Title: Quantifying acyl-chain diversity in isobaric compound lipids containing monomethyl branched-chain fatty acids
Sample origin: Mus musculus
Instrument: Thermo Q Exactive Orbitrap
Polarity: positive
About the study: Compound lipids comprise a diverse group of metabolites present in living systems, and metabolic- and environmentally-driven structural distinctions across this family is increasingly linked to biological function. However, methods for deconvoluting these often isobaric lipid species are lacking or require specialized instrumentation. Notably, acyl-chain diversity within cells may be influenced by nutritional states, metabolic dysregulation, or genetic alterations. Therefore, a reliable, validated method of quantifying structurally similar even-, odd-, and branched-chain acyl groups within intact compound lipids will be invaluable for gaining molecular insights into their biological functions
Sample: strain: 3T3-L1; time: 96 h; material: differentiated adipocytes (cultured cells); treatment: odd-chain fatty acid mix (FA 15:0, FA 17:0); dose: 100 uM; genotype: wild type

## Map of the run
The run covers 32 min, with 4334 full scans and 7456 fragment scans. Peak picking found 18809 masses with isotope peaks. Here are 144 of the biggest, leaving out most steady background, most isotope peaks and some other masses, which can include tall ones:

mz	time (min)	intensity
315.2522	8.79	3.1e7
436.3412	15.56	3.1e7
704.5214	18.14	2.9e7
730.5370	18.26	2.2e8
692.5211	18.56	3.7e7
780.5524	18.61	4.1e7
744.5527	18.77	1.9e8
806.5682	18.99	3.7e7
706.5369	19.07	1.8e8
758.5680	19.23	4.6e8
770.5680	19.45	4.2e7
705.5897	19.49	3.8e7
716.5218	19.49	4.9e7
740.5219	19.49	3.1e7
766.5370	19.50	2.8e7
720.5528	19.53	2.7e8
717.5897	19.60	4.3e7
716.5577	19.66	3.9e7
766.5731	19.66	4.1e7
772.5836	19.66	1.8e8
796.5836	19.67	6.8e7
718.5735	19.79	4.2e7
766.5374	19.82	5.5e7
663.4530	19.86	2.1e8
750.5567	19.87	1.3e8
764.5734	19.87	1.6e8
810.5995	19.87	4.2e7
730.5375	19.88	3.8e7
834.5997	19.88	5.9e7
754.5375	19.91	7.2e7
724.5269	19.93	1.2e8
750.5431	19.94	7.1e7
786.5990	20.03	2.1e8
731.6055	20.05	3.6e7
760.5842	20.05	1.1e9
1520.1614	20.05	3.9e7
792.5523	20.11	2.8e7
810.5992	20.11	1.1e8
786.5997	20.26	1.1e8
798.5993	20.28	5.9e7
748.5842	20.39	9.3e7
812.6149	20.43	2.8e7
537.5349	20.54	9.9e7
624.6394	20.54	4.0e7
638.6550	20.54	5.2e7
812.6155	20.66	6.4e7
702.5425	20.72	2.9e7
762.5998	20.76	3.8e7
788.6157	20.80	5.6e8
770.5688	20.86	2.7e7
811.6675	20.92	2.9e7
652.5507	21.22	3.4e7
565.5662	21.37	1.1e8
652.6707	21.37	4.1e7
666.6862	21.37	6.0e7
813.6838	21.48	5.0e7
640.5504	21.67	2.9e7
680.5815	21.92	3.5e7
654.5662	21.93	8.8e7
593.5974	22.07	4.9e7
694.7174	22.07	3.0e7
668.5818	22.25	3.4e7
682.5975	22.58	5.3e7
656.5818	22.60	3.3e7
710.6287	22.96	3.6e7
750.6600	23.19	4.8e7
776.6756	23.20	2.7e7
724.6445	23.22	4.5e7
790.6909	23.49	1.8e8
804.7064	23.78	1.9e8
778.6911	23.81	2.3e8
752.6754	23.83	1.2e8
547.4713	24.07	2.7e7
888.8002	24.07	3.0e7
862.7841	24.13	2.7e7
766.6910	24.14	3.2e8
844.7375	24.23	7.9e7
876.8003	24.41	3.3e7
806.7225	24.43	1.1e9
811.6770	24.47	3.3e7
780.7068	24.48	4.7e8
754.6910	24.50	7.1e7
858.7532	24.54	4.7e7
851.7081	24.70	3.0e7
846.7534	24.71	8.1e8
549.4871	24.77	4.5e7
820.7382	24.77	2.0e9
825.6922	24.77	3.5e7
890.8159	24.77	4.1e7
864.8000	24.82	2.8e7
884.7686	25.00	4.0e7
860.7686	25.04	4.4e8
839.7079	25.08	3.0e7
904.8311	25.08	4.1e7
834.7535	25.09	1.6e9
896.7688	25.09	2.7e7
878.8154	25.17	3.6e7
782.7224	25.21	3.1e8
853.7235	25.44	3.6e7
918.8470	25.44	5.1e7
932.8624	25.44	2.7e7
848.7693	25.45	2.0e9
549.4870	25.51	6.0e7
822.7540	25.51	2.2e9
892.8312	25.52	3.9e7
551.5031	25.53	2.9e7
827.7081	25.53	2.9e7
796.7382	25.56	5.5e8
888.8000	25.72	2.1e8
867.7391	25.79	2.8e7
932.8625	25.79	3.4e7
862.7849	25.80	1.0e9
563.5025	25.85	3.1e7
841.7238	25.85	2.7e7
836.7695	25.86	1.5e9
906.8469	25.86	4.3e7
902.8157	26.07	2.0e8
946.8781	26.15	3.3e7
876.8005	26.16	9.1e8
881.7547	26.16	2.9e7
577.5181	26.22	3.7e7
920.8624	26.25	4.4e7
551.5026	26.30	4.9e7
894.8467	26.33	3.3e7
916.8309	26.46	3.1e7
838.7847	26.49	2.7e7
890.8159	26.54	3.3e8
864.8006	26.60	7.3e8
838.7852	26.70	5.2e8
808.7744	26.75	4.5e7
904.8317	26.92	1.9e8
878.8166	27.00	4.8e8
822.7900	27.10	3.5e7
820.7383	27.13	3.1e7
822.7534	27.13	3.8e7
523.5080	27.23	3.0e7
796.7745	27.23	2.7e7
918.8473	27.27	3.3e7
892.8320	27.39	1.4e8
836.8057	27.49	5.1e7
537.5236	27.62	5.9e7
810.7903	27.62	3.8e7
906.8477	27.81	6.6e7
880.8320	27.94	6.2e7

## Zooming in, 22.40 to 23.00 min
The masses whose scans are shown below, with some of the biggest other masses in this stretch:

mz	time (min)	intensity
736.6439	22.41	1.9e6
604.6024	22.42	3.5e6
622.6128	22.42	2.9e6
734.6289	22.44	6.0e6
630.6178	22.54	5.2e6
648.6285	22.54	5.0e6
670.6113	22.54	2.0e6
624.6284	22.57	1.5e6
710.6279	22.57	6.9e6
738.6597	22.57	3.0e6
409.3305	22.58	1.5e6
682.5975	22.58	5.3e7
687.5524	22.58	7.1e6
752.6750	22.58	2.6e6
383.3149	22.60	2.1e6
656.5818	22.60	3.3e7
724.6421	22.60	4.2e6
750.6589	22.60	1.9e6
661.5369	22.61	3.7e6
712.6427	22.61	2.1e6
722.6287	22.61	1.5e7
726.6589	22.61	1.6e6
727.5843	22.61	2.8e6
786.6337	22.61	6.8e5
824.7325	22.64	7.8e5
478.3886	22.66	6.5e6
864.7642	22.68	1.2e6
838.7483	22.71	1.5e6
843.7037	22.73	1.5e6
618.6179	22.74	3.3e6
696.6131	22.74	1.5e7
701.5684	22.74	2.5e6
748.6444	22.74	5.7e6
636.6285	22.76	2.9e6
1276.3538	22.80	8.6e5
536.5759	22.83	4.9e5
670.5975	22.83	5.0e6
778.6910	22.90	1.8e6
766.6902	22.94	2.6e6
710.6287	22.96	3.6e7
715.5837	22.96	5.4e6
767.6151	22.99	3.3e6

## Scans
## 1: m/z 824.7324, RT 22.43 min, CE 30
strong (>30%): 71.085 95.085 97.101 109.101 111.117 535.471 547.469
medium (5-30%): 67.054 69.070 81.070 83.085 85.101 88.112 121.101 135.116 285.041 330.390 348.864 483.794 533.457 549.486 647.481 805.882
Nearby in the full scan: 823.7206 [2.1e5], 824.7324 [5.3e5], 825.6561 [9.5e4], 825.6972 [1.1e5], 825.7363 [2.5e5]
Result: Best ion formula, uncertain: C50H98NO7+.
Peaks:
67.054 C5H7+
69.070 C5H9+
71.085 C5H11+
81.070 C6H9+
83.085 C6H11+
85.101 C6H13+
95.085 C7H11+
97.101 C7H13+
109.101 C8H13+
111.117 C8H15+
121.101 C9H13+
135.116 C10H15+
535.471 C34H63O4+
549.486 C35H65O4+

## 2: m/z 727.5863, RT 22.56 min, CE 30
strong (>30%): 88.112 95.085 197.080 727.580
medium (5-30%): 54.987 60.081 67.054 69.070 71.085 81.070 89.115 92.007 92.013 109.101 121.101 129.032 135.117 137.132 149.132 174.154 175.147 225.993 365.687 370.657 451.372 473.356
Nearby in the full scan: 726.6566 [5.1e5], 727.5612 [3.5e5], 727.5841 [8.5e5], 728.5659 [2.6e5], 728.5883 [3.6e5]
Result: Fragments with one fitting formula: 149.132 C11H17+, 137.132 C10H17+, 121.101 C9H13+, 109.101 C8H13+, 95.085 C7H11+, 88.112 C5H14N+, 81.070 C6H9+, 71.085 C5H11+, 69.070 C5H9+, 67.054 C5H7+, 60.081 C3H10N+. No confident formula. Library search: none.

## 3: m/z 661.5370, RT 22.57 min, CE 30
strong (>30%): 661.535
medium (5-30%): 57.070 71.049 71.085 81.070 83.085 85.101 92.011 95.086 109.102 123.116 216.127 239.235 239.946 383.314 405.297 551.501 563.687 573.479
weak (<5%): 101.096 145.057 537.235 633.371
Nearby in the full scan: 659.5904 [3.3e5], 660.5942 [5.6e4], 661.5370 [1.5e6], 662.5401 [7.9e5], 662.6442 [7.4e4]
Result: Ion C39H74NaO6+, likely [M+Na]+ of C39H74O6; structure open.
Peaks:
57.070 C4H9+
71.049 C4H7O+
71.085 C5H11+
81.070 C6H9+
83.085 C6H11+
85.101 C6H13+
95.086 C7H11+
101.096 C6H13O+
109.102 C8H13+
123.116 C9H15+
383.314 C23H43O4+
405.297 C23H42NaO4+
661.535 C39H74NaO6+ precursor

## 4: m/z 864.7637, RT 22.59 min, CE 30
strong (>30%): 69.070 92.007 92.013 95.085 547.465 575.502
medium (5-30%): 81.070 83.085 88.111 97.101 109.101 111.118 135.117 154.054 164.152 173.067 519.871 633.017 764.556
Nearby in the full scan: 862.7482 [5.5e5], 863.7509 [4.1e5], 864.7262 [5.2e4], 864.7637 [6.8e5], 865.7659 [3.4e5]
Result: Best ion formula, uncertain: C53H102NO7+. This scan alone may not settle the call.
Peaks:
69.070 C5H9+
81.070 C6H9+
83.085 C6H11+
95.085 C7H11+
97.101 C7H13+
109.101 C8H13+
135.117 C10H15+
575.502 C37H67O4+

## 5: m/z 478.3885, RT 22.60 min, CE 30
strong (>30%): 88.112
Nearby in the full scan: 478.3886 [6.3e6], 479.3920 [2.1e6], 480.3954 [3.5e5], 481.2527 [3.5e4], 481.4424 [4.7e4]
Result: Best ion formula, uncertain: C29H52NO4+.
Peaks:
88.112 C5H14N+

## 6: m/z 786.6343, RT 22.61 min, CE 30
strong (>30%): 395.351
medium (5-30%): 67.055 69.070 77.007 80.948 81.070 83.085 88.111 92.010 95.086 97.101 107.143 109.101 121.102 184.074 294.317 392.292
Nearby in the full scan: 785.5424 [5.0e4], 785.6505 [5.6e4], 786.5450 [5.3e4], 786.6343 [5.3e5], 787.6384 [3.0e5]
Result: Tentatively the lipid PE O-40:2 (C45H88NO7P, [M+H]+). This scan alone may not settle the call.
Peaks:
67.055 C5H7+
69.070 C5H9+
81.070 C6H9+
83.085 C6H11+
88.111 C5H14N+
95.086 C7H11+
97.101 C7H13+
109.101 C8H13+
121.102 C9H13+
392.292 C20H43NO4P+
395.351 C25H47O3+

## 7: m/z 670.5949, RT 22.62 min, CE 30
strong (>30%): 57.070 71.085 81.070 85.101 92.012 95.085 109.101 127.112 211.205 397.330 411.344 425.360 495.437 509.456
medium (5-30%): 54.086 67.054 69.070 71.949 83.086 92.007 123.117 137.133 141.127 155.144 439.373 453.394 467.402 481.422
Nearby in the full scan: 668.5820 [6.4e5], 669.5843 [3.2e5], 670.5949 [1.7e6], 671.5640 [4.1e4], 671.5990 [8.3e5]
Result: [M+NH4]+ of TG 37:0, C40H76O6 (rule-based lipid annotation).
Peaks:
57.070 C4H9+
67.054 C5H7+
69.070 C5H9+
71.085 C5H11+
81.070 C6H9+
83.086 C6H11+
85.101 C6H13+
95.085 C7H11+
109.101 C8H13+
123.117 C9H15+
127.112 C8H15O+
141.127 C9H17O+
155.144 C10H19O+
211.205 C14H27O+
397.330 C24H45O4+
411.344 C25H47O4+
425.360 C26H49O4+
453.394 C28H53O4+
509.456 C32H61O4+

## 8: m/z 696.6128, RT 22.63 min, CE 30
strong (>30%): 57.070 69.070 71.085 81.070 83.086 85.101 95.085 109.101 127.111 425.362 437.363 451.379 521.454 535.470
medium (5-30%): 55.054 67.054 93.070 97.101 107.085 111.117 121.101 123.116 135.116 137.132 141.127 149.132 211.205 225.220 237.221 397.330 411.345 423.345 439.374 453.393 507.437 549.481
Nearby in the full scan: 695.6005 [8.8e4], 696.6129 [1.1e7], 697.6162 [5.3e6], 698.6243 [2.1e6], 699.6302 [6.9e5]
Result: Lipid: TG 39:1 (C42H78O6, [M+NH4]+).
Peaks:
55.054 C4H7+
57.070 C4H9+
67.054 C5H7+
69.070 C5H9+
71.085 C5H11+
81.070 C6H9+
83.086 C6H11+
85.101 C6H13+
93.070 C7H9+
95.085 C7H11+
97.101 C7H13+
107.085 C8H11+
109.101 C8H13+
111.117 C8H15+
121.101 C9H13+
123.116 C9H15+
127.111 C8H15O+
135.116 C10H15+
137.132 C10H17+
141.127 C9H17O+
149.132 C11H17+
211.205 C14H27O+
225.220 C15H29O+
237.221 C16H29O+
397.330 C24H45O4+
411.345 C25H47O4+
423.345 C26H47O4+
425.362 C26H49O4+
437.363 C27H49O4+
453.393 C28H53O4+
521.454 C33H61O4+
535.470 C34H63O4+

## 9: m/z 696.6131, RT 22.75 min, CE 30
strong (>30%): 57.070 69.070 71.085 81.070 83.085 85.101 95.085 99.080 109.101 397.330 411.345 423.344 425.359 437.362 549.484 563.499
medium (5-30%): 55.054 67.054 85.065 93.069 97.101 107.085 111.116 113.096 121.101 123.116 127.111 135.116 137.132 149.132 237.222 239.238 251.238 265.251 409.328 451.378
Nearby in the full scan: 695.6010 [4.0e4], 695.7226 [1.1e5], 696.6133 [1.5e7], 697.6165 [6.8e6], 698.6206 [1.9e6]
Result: [M+NH4]+ of TG 39:1, C42H78O6 (rule-based lipid annotation).
Peaks:
55.054 C4H7+
57.070 C4H9+
67.054 C5H7+
69.070 C5H9+
71.085 C5H11+
81.070 C6H9+
83.085 C6H11+
85.065 C5H9O+
85.101 C6H13+
93.069 C7H9+
95.085 C7H11+
97.101 C7H13+
99.080 C6H11O+
107.085 C8H11+
109.101 C8H13+
111.116 C8H15+
113.096 C7H13O+
121.101 C9H13+
123.116 C9H15+
127.111 C8H15O+
135.116 C10H15+
137.132 C10H17+
149.132 C11H17+
265.251 C18H33O+
397.330 C24H45O4+
411.345 C25H47O4+
437.362 C27H49O4+
451.378 C28H51O4+

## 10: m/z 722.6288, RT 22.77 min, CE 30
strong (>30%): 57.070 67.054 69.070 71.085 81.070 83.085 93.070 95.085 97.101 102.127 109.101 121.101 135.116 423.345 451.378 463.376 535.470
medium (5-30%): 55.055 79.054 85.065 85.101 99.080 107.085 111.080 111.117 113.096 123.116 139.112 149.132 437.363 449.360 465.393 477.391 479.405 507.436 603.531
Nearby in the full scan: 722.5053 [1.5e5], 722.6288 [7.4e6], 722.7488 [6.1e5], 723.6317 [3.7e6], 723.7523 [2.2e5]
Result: Ion formula C44H84NO6+; adduct and structure open.
Peaks:
55.055 C4H7+
57.070 C4H9+
67.054 C5H7+
69.070 C5H9+
71.085 C5H11+
79.054 C6H7+
81.070 C6H9+
83.085 C6H11+
85.065 C5H9O+
85.101 C6H13+
93.070 C7H9+
95.085 C7H11+
97.101 C7H13+
99.080 C6H11O+
107.085 C8H11+
109.101 C8H13+
111.080 C7H11O+
111.117 C8H15+
113.096 C7H13O+
121.101 C9H13+
123.116 C9H15+
135.116 C10H15+
139.112 C9H15O+
149.132 C11H17+
423.345 C26H47O4+
449.360 C28H49O4+
451.378 C28H51O4+
463.376 C29H51O4+
465.393 C29H53O4+
477.391 C30H53O4+
535.470 C34H63O4+

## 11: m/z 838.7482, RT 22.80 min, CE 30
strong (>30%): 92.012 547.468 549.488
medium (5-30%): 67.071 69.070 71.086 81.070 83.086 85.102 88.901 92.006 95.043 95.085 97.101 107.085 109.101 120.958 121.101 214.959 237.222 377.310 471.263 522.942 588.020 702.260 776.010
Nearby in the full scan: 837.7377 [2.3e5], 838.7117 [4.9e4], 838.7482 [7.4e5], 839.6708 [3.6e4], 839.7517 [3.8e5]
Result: Ion formula C51H100NO7+; adduct and structure open.
Peaks:
69.070 C5H9+
71.086 C5H11+
81.070 C6H9+
83.086 C6H11+
85.102 C6H13+
95.085 C7H11+
97.101 C7H13+
107.085 C8H11+
109.101 C8H13+
121.101 C9H13+
549.488 C35H65O4+

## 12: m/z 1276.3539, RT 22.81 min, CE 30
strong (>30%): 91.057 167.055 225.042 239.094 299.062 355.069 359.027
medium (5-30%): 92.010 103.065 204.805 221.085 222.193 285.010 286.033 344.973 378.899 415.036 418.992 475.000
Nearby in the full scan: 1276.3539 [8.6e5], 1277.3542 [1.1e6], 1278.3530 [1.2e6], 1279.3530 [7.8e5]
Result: Likely siloxane background ion.

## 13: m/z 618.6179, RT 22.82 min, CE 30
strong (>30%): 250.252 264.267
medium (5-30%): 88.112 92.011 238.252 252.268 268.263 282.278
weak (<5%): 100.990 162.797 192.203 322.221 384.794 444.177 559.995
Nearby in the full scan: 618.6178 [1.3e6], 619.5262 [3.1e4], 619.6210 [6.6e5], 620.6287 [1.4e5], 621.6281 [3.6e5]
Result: Lipid: Cer 41:1;O2 (C41H81NO3, [M+H-H2O]+).
Peaks:
88.112 C5H14N+
238.252 C16H32N+
250.252 C17H32N+
252.268 C17H34N+
264.267 C18H34N+
268.263 C17H34NO+
282.278 C18H36NO+

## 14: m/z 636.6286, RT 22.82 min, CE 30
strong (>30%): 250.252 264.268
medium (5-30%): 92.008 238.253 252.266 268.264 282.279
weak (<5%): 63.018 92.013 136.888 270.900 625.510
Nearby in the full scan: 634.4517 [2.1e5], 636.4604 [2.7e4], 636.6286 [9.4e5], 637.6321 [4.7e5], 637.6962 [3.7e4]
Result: Cer 41:1;O2, C41H81NO3, [M+H]+; ceramide by its class-specific fragments. Only the total of carbons and double bonds is known.
Peaks:
250.252 C17H32N+
264.268 C18H34N+
282.279 C18H36NO+

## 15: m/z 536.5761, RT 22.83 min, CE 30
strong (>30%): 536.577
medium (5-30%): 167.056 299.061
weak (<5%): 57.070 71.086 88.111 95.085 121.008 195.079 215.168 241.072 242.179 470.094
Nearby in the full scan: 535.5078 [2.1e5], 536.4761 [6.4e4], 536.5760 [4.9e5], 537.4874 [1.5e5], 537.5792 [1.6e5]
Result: Best ion formula, uncertain: C36H74NO+. This spectrum alone may not be enough to confirm it.

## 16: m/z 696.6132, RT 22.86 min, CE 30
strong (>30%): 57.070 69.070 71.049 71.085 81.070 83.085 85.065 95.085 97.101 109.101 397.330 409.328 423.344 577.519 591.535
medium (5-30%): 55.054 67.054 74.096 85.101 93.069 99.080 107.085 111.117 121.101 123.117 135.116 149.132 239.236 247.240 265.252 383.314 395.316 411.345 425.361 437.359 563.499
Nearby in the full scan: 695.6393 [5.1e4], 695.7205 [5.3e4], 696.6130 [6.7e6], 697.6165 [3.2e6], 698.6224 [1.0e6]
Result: Ion formula C42H82NO6+; adduct and structure open.
Peaks:
55.054 C4H7+
57.070 C4H9+
67.054 C5H7+
69.070 C5H9+
71.049 C4H7O+
71.085 C5H11+
81.070 C6H9+
83.085 C6H11+
85.065 C5H9O+
85.101 C6H13+
93.069 C7H9+
95.085 C7H11+
97.101 C7H13+
99.080 C6H11O+
107.085 C8H11+
109.101 C8H13+
111.117 C8H15+
121.101 C9H13+
123.117 C9H15+
135.116 C10H15+
149.132 C11H17+
239.236 C16H31O+
247.240 C18H31+
265.252 C18H33O+
383.314 C23H43O4+
397.330 C24H45O4+
411.345 C25H47O4+
425.361 C26H49O4+
577.519 C37H69O4+
591.535 C38H71O4+

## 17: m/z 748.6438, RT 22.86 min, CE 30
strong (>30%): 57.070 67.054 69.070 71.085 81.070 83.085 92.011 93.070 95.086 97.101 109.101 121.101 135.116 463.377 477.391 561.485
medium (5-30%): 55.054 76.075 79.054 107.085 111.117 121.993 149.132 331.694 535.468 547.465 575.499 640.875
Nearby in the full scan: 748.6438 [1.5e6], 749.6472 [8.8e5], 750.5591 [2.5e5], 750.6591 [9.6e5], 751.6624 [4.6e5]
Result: Ion formula C46H86NO6+; adduct and structure open.
Peaks:
55.054 C4H7+
57.070 C4H9+
67.054 C5H7+
69.070 C5H9+
71.085 C5H11+
79.054 C6H7+
81.070 C6H9+
83.085 C6H11+
93.070 C7H9+
95.086 C7H11+
97.101 C7H13+
107.085 C8H11+
109.101 C8H13+
111.117 C8H15+
121.101 C9H13+
135.116 C10H15+
149.132 C11H17+
463.377 C29H51O4+
477.391 C30H53O4+
561.485 C36H65O4+

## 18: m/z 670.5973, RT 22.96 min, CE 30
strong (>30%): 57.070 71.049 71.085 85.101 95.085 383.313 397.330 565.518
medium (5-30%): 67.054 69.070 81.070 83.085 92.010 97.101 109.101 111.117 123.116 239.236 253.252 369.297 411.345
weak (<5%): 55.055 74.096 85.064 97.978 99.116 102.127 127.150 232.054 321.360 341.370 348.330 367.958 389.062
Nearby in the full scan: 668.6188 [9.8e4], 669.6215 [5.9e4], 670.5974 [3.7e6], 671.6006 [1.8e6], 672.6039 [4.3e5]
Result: Ion C40H80NO6+, likely [M+NH4]+ of C40H76O6; structure open.
Peaks:
55.055 C4H7+
57.070 C4H9+
67.054 C5H7+
69.070 C5H9+
71.049 C4H7O+
71.085 C5H11+
81.070 C6H9+
83.085 C6H11+
85.101 C6H13+
95.085 C7H11+
97.101 C7H13+
99.116 C7H15+
109.101 C8H13+
111.117 C8H15+
123.116 C9H15+
239.236 C16H31O+
253.252 C17H33O+
383.313 C23H43O4+
397.330 C24H45O4+
411.345 C25H47O4+
565.518 C36H69O4+

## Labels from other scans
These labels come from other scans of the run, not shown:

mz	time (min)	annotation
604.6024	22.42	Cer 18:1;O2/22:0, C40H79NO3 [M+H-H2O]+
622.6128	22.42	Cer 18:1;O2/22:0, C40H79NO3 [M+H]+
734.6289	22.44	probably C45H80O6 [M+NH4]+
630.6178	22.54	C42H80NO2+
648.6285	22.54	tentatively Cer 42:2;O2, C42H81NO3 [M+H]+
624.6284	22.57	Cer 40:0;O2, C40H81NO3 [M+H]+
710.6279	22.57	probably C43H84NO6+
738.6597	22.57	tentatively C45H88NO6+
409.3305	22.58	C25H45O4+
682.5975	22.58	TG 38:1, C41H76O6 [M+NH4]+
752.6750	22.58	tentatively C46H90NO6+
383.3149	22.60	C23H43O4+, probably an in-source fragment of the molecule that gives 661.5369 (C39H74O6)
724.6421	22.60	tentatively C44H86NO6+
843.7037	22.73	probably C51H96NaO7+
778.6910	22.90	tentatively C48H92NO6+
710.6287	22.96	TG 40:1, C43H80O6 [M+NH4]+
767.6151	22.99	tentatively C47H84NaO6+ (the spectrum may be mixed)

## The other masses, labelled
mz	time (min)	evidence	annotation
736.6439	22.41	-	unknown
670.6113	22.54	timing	probably [M+Na]+ of the molecule that gives 648.6285 (tentatively Cer 42:2;O2)
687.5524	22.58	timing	probably [M+Na]+ of the molecule that gives 682.5975 (TG 38:1)
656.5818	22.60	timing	probably [M+NH4]+ of the molecule that gives 661.5369 (C39H74O6)
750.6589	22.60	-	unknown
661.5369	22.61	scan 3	probably C39H74O6 [M+Na]+
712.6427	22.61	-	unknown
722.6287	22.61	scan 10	C44H84NO6+
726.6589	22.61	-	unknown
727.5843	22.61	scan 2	unknown
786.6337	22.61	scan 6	tentatively PE O-40:2, C45H88NO7P [M+H]+
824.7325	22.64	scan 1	tentatively C50H98NO7+
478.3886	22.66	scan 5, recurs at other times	tentatively C29H52NO4+ (perhaps background, or a peak's tail)
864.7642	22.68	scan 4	tentatively C53H102NO7+
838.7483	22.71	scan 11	C51H100NO7+
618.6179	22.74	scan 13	Cer 41:1;O2, C41H81NO3 [M+H-H2O]+
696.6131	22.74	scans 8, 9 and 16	TG 39:1, C42H78O6 [M+NH4]+
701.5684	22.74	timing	probably [M+Na]+ of the molecule that gives 696.6131 (TG 39:1)
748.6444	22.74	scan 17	C46H86NO6+
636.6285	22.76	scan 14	Cer 41:1;O2, C41H81NO3 [M+H]+
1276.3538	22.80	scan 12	probably a siloxane background ion
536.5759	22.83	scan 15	tentatively C36H74NO+
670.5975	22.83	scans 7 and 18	TG 37:0, C40H76O6 [M+NH4]+
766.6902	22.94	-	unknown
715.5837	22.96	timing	probably [M+Na]+ of the molecule that gives 710.6287 (TG 40:1)

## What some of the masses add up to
- At 22.54 min, 2 masses probably come from one molecule, tentatively Cer 42:2;O2 (C42H81NO3): 648.6285 [M+H]+ and 670.6113 [M+Na]+.
- At 22.58 min, 2 masses probably come from one molecule, TG 38:1 (C41H76O6): 682.5975 [M+NH4]+ and 687.5524 [M+Na]+.
- At 22.61 min, 3 masses probably come from one molecule, C39H74O6: 661.5369 [M+Na]+, 656.5818 [M+NH4]+ and 383.3149 fragment.
- At 22.74 min, 2 masses probably come from one molecule, TG 39:1 (C42H78O6): 696.6131 [M+NH4]+ and 701.5684 [M+Na]+.
- At 22.96 min, 2 masses probably come from one molecule, TG 40:1 (C43H80O6): 710.6287 [M+NH4]+ and 715.5837 [M+Na]+.